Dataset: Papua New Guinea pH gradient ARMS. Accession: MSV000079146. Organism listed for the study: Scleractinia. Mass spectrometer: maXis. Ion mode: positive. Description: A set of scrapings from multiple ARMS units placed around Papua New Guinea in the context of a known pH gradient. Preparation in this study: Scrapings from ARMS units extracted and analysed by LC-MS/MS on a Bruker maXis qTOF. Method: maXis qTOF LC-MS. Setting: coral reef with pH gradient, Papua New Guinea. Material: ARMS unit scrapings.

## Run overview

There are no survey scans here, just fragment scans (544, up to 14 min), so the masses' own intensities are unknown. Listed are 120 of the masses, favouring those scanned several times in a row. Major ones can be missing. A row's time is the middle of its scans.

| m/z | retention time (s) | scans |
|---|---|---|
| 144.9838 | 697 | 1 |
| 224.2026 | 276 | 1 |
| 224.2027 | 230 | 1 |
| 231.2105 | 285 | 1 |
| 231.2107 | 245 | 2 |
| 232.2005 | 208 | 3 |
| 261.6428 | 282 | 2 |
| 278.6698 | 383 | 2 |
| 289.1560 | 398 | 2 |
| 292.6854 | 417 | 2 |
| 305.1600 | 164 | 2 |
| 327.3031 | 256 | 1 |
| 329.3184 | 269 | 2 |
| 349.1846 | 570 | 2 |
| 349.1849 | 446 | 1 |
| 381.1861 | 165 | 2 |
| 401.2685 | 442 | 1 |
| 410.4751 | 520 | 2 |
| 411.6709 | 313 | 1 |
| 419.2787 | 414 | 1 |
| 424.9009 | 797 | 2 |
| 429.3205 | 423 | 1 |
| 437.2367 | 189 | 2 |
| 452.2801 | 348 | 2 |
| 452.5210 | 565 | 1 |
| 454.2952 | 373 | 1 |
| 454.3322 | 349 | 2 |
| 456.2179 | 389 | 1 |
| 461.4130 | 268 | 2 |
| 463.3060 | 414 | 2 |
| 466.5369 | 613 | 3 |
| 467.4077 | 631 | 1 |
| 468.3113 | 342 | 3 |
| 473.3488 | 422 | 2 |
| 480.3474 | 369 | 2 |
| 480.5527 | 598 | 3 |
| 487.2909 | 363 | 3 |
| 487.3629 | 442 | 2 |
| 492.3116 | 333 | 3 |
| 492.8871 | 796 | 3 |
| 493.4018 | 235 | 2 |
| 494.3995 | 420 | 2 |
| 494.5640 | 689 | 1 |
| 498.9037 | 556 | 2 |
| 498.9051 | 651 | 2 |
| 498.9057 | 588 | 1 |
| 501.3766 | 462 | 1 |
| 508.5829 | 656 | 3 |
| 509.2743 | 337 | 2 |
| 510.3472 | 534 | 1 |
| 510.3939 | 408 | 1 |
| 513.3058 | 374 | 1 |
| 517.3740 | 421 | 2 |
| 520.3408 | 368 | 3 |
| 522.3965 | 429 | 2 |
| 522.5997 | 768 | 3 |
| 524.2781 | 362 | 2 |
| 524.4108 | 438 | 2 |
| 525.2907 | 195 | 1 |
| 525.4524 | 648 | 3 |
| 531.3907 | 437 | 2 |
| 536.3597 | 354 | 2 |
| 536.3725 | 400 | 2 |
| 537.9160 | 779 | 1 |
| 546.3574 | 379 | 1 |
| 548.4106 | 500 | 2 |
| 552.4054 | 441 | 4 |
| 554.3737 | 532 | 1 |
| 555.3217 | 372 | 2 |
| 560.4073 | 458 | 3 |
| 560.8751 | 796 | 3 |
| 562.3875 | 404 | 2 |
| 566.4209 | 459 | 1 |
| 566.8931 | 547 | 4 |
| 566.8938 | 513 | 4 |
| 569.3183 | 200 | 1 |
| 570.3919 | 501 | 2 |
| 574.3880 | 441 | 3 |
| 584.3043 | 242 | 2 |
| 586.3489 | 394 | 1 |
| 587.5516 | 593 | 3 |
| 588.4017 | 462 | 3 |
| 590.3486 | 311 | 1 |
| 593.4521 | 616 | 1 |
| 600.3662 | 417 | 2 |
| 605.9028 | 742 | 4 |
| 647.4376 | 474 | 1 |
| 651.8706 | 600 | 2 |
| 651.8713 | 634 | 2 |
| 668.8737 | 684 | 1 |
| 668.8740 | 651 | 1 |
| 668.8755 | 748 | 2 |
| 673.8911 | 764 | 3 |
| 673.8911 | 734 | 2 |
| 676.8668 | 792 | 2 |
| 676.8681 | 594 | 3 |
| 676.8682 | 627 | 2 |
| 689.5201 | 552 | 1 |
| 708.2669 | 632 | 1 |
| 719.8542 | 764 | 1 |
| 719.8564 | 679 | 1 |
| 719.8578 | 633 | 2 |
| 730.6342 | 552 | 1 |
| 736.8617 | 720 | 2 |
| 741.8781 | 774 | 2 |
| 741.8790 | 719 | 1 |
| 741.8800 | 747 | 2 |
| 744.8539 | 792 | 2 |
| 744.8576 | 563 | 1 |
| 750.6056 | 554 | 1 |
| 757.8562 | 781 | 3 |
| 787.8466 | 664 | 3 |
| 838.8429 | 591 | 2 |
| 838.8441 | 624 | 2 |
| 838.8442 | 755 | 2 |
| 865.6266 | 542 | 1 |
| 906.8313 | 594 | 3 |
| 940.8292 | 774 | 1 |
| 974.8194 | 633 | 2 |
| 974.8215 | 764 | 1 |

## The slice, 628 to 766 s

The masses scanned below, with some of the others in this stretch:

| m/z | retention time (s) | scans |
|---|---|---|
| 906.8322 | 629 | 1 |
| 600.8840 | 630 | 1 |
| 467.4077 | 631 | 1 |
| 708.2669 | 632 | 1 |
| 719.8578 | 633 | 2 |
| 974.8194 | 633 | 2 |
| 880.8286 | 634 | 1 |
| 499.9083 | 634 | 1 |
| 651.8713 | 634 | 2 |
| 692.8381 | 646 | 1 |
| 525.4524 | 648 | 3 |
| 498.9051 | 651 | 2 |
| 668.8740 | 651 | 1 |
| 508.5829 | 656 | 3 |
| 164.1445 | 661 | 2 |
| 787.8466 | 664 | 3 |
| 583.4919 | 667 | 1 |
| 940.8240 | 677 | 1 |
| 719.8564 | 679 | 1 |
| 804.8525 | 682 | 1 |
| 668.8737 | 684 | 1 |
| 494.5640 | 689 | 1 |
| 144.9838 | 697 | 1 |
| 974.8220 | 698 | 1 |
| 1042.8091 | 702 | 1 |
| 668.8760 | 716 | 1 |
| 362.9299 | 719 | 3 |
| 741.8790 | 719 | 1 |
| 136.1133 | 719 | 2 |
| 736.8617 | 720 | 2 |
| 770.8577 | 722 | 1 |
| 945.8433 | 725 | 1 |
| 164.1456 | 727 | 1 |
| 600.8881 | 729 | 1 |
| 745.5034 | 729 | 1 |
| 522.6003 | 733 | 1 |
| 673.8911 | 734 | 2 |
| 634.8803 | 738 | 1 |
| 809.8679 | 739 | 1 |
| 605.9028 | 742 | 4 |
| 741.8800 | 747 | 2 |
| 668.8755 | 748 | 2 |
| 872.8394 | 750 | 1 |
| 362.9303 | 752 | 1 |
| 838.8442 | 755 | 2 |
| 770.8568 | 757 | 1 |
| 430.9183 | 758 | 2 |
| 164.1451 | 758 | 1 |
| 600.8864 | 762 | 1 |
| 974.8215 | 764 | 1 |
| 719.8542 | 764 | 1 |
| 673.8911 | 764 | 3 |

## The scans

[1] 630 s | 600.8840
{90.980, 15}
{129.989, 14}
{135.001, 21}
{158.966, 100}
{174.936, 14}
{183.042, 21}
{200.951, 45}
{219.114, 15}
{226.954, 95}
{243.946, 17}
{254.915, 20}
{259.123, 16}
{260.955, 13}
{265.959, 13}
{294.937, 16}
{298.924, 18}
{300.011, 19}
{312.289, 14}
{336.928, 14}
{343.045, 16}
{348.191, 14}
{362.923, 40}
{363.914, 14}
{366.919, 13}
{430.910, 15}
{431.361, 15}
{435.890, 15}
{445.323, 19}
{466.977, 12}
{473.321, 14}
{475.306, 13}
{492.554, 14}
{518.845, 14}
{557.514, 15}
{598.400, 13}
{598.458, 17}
Likely inorganic or metal-containing ion. This scan alone may not settle the call.

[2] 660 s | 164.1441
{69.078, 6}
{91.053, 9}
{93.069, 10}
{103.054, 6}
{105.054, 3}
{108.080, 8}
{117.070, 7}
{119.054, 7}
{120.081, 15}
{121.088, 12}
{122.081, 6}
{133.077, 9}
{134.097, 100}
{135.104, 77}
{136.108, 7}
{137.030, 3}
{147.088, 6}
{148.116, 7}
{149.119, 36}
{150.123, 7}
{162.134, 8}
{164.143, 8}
C11H18N+; most likely C11H17N as [M+H]+. No structure assigned.
Fragment ions:
m/z 91.053 C7H7+ (loss of C4H11N)
m/z 93.069 C7H9+ (loss of C4H9N)
m/z 108.080 C7H10N+ (loss of C4H8)
m/z 120.081 C8H10N+ (loss of C3H8)
m/z 134.097 C9H12N+ (loss of C2H6)
m/z 164.143 C11H18N+ (precursor)

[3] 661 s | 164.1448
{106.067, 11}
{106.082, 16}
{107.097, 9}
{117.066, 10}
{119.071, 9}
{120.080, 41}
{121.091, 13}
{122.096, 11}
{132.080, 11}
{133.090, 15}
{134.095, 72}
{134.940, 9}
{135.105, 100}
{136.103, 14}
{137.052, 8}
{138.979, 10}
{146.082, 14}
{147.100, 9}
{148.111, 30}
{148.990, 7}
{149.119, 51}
C11H18N+; most likely C11H17N as [M+H]+. No structure assigned.
Fragment ions:
m/z 120.080 C8H10N+ (loss of C3H8)
m/z 122.096 C8H12N+ (loss of C3H6)
m/z 134.095 C9H12N+ (loss of C2H6)
m/z 148.111 C10H14N+ (loss of CH4)

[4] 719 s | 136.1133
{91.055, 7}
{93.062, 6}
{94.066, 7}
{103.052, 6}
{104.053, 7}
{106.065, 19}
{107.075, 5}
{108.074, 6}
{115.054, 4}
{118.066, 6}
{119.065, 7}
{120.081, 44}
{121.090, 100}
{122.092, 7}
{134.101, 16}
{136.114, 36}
The ion is C9H14N+.
Fragment ions:
m/z 91.055 C7H7+ (loss of C2H7N)
m/z 94.066 C6H8N+ (loss of C3H6)
m/z 106.065 C7H8N+ (loss of C2H6)
m/z 120.081 C8H10N+ (loss of CH4)

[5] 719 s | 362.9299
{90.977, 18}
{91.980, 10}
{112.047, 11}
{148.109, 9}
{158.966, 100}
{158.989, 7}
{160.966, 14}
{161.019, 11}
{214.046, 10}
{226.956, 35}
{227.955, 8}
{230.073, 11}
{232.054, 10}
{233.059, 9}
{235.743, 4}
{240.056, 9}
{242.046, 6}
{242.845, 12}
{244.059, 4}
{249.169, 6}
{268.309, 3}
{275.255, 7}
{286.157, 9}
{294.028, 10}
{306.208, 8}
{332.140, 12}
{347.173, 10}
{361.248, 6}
Likely salt cluster ion. This scan alone may not settle the call.

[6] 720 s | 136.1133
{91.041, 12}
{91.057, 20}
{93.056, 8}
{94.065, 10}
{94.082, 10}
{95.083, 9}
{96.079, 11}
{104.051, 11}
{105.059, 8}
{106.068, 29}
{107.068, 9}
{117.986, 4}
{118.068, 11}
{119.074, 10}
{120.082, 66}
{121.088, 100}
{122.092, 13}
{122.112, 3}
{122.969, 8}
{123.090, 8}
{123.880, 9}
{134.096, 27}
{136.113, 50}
The ion is C9H14N+. Likely class: Pyridines and derivatives.
Fragment ions:
m/z 94.065 C6H8N+ (loss of C3H6)
m/z 96.079 C6H10N+ (loss of C3H4)
m/z 120.082 C8H10N+ (loss of CH4)
m/z 136.113 C9H14N+ (precursor)

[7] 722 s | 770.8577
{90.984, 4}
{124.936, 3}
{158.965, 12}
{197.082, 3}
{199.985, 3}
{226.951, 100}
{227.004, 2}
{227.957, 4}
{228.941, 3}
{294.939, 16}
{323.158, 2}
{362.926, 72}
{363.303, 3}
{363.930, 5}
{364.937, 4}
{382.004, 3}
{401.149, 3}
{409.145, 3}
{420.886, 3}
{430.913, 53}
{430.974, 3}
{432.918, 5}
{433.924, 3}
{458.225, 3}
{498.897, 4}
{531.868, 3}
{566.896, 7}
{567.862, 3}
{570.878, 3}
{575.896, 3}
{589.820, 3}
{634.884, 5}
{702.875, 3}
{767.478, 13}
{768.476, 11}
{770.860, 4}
Likely salt cluster ion: C11H7O18F6Na10+.

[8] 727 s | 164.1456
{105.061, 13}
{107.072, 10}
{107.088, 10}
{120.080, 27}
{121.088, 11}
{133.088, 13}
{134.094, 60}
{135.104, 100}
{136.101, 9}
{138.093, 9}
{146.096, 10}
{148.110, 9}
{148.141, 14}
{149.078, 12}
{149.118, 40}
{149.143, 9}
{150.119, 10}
C11H18N+; most likely C11H17N as [M+H]+. No structure assigned.
Fragment ions:
m/z 120.080 C8H10N+ (loss of C3H8)
m/z 134.094 C9H12N+ (loss of C2H6)
m/z 148.110 C10H14N+ (loss of CH4)

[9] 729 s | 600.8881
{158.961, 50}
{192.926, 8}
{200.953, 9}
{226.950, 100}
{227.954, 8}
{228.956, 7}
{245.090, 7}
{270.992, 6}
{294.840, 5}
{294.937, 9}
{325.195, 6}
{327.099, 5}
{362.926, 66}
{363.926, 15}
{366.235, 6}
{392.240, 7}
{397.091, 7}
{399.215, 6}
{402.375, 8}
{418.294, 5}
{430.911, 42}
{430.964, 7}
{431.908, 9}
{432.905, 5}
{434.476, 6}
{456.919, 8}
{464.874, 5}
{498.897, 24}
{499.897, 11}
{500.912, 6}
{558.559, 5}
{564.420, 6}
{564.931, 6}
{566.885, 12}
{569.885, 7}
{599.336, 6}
Likely inorganic or metal-containing ion. This scan alone may not settle the call.

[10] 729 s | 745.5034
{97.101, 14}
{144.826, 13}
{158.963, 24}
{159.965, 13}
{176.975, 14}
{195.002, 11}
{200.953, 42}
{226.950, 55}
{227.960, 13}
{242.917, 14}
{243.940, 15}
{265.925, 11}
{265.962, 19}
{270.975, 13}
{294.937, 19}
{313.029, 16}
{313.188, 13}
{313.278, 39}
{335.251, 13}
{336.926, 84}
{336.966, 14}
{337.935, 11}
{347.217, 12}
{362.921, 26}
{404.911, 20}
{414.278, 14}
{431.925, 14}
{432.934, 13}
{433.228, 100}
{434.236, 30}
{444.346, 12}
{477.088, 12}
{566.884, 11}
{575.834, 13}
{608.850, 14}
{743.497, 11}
Tentative composition C38H75NaO10P+. This scan alone may not settle the call. Much of the strong signal is not assigned to this ion.

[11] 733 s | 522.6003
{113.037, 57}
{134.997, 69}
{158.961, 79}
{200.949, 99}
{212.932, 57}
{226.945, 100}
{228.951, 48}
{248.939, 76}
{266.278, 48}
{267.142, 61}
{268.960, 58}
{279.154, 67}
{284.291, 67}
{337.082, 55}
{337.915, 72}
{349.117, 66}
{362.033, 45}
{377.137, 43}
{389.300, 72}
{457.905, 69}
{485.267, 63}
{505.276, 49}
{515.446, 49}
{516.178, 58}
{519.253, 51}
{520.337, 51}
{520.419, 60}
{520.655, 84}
Tentative composition C36H76N+. This scan alone may not settle the call.

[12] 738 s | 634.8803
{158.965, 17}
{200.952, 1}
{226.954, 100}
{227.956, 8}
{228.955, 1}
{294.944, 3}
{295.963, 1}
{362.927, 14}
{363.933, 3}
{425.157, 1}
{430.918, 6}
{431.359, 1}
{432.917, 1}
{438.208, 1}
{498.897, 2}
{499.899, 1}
Likely salt cluster ion.

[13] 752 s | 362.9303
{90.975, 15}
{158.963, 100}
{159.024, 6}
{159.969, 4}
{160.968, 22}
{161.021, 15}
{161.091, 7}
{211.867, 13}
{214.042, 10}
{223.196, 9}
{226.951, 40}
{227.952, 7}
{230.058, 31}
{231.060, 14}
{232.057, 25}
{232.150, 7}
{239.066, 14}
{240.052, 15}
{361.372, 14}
Likely inorganic or metal-containing ion. This scan alone may not settle the call.

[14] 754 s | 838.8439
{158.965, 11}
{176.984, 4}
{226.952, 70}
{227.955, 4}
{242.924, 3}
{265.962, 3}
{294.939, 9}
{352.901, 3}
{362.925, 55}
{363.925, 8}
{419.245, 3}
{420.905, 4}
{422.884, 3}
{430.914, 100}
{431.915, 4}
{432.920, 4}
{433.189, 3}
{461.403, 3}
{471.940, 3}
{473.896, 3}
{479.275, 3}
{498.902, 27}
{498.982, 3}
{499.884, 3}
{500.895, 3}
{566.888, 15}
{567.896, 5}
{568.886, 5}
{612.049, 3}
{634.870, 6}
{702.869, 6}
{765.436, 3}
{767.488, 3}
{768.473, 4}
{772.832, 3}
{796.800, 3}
Likely salt cluster ion.

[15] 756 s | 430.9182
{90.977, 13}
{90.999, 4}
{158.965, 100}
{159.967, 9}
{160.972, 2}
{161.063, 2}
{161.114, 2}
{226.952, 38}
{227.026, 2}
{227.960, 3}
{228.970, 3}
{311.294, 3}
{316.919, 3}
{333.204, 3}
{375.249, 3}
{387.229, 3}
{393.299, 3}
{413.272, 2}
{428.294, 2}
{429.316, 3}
Likely inorganic or metal-containing ion.

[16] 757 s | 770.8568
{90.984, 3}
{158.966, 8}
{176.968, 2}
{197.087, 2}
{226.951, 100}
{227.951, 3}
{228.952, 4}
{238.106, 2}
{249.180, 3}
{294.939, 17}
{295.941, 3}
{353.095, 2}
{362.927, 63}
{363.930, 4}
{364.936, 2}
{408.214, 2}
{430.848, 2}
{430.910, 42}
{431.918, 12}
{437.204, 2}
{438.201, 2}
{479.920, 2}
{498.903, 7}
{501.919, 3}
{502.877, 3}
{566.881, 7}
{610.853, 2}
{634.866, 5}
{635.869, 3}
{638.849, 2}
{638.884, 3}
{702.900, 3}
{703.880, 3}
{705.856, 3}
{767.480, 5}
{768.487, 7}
Likely salt cluster ion: C11H7O18F6Na10+.

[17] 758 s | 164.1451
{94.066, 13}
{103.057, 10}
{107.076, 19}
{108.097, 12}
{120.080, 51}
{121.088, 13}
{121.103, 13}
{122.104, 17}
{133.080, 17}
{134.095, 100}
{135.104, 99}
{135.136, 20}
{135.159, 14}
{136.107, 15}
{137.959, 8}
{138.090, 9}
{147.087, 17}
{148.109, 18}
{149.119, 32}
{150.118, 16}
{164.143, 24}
C11H18N+; most likely C11H17N as [M+H]+. No structure assigned. This scan alone may not settle the call.
Fragment ions:
m/z 94.066 C6H8N+ (loss of C5H10)
m/z 120.080 C8H10N+ (loss of C3H8)
m/z 134.095 C9H12N+ (loss of C2H6)
m/z 164.143 C11H18N+ (precursor)

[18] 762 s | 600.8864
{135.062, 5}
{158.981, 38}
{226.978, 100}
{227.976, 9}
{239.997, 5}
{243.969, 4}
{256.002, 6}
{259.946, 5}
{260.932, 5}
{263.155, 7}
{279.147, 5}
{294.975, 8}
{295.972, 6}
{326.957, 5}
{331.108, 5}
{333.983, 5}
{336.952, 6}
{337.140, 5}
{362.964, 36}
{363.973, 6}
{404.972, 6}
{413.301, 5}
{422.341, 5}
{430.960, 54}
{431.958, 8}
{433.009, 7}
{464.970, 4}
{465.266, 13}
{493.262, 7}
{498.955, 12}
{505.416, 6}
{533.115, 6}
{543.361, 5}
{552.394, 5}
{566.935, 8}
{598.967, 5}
Likely inorganic or metal-containing ion. This scan alone may not settle the call.

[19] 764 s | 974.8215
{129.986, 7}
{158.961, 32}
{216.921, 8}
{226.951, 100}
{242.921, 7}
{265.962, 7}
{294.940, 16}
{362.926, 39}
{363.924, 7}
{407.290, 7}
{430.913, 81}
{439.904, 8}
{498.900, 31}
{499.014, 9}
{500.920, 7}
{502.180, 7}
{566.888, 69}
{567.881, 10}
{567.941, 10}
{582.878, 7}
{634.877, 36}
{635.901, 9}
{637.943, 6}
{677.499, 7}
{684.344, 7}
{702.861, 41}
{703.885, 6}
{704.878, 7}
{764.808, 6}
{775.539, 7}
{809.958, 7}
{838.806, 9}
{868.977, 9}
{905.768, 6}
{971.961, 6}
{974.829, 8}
Likely salt cluster ion: C14H14O28Na15+.

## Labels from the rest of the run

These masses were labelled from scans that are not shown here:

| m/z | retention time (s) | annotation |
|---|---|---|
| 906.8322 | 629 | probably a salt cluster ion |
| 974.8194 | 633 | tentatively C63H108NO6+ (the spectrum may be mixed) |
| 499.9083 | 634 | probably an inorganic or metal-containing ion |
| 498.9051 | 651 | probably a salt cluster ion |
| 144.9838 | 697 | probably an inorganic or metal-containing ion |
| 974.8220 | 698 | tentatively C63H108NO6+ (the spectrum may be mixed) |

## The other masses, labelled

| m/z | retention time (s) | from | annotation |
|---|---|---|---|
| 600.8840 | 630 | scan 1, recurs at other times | probably an inorganic or metal-containing ion (perhaps background, or a peak's tail) |
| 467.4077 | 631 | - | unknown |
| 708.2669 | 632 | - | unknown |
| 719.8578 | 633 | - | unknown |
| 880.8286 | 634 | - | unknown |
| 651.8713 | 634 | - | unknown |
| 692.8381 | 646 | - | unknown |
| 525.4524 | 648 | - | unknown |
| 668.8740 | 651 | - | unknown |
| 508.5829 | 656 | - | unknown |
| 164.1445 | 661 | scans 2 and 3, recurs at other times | probably C11H17N [M+H]+ (perhaps background, or a peak's tail) |
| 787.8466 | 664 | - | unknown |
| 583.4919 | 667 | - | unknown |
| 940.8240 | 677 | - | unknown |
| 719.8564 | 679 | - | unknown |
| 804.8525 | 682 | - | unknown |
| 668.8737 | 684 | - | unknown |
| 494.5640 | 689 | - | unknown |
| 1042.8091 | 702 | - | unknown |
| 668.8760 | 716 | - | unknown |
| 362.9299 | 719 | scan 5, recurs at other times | probably a salt cluster ion (perhaps background, or a peak's tail) |
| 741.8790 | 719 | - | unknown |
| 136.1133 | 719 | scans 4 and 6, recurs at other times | C9H14N+ (perhaps background, or a peak's tail) |
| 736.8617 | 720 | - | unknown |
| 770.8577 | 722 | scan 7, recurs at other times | probably a salt cluster ion (perhaps background, or a peak's tail) |
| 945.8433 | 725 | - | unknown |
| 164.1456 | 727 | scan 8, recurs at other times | probably C11H17N [M+H]+ (perhaps background, or a peak's tail) |
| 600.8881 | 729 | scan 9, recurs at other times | probably an inorganic or metal-containing ion (perhaps background, or a peak's tail) |
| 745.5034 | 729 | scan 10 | tentatively C38H75NaO10P+ (the spectrum may be mixed) |
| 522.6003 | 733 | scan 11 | tentatively C36H76N+ |
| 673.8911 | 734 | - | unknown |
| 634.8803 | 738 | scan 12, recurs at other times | probably a salt cluster ion (perhaps background, or a peak's tail) |
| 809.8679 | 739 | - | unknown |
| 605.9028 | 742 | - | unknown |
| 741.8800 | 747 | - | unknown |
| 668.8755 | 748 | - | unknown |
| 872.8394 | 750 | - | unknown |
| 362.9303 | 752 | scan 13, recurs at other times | probably an inorganic or metal-containing ion (perhaps background, or a peak's tail) |
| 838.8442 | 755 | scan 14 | probably a salt cluster ion |
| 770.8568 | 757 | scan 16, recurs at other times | probably a salt cluster ion (perhaps background, or a peak's tail) |
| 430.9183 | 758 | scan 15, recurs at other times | probably an inorganic or metal-containing ion (perhaps background, or a peak's tail) |
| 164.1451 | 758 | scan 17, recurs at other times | probably C11H17N [M+H]+ (perhaps background, or a peak's tail) |
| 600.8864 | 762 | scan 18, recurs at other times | probably an inorganic or metal-containing ion (perhaps background, or a peak's tail) |
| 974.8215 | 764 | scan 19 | probably a salt cluster ion |
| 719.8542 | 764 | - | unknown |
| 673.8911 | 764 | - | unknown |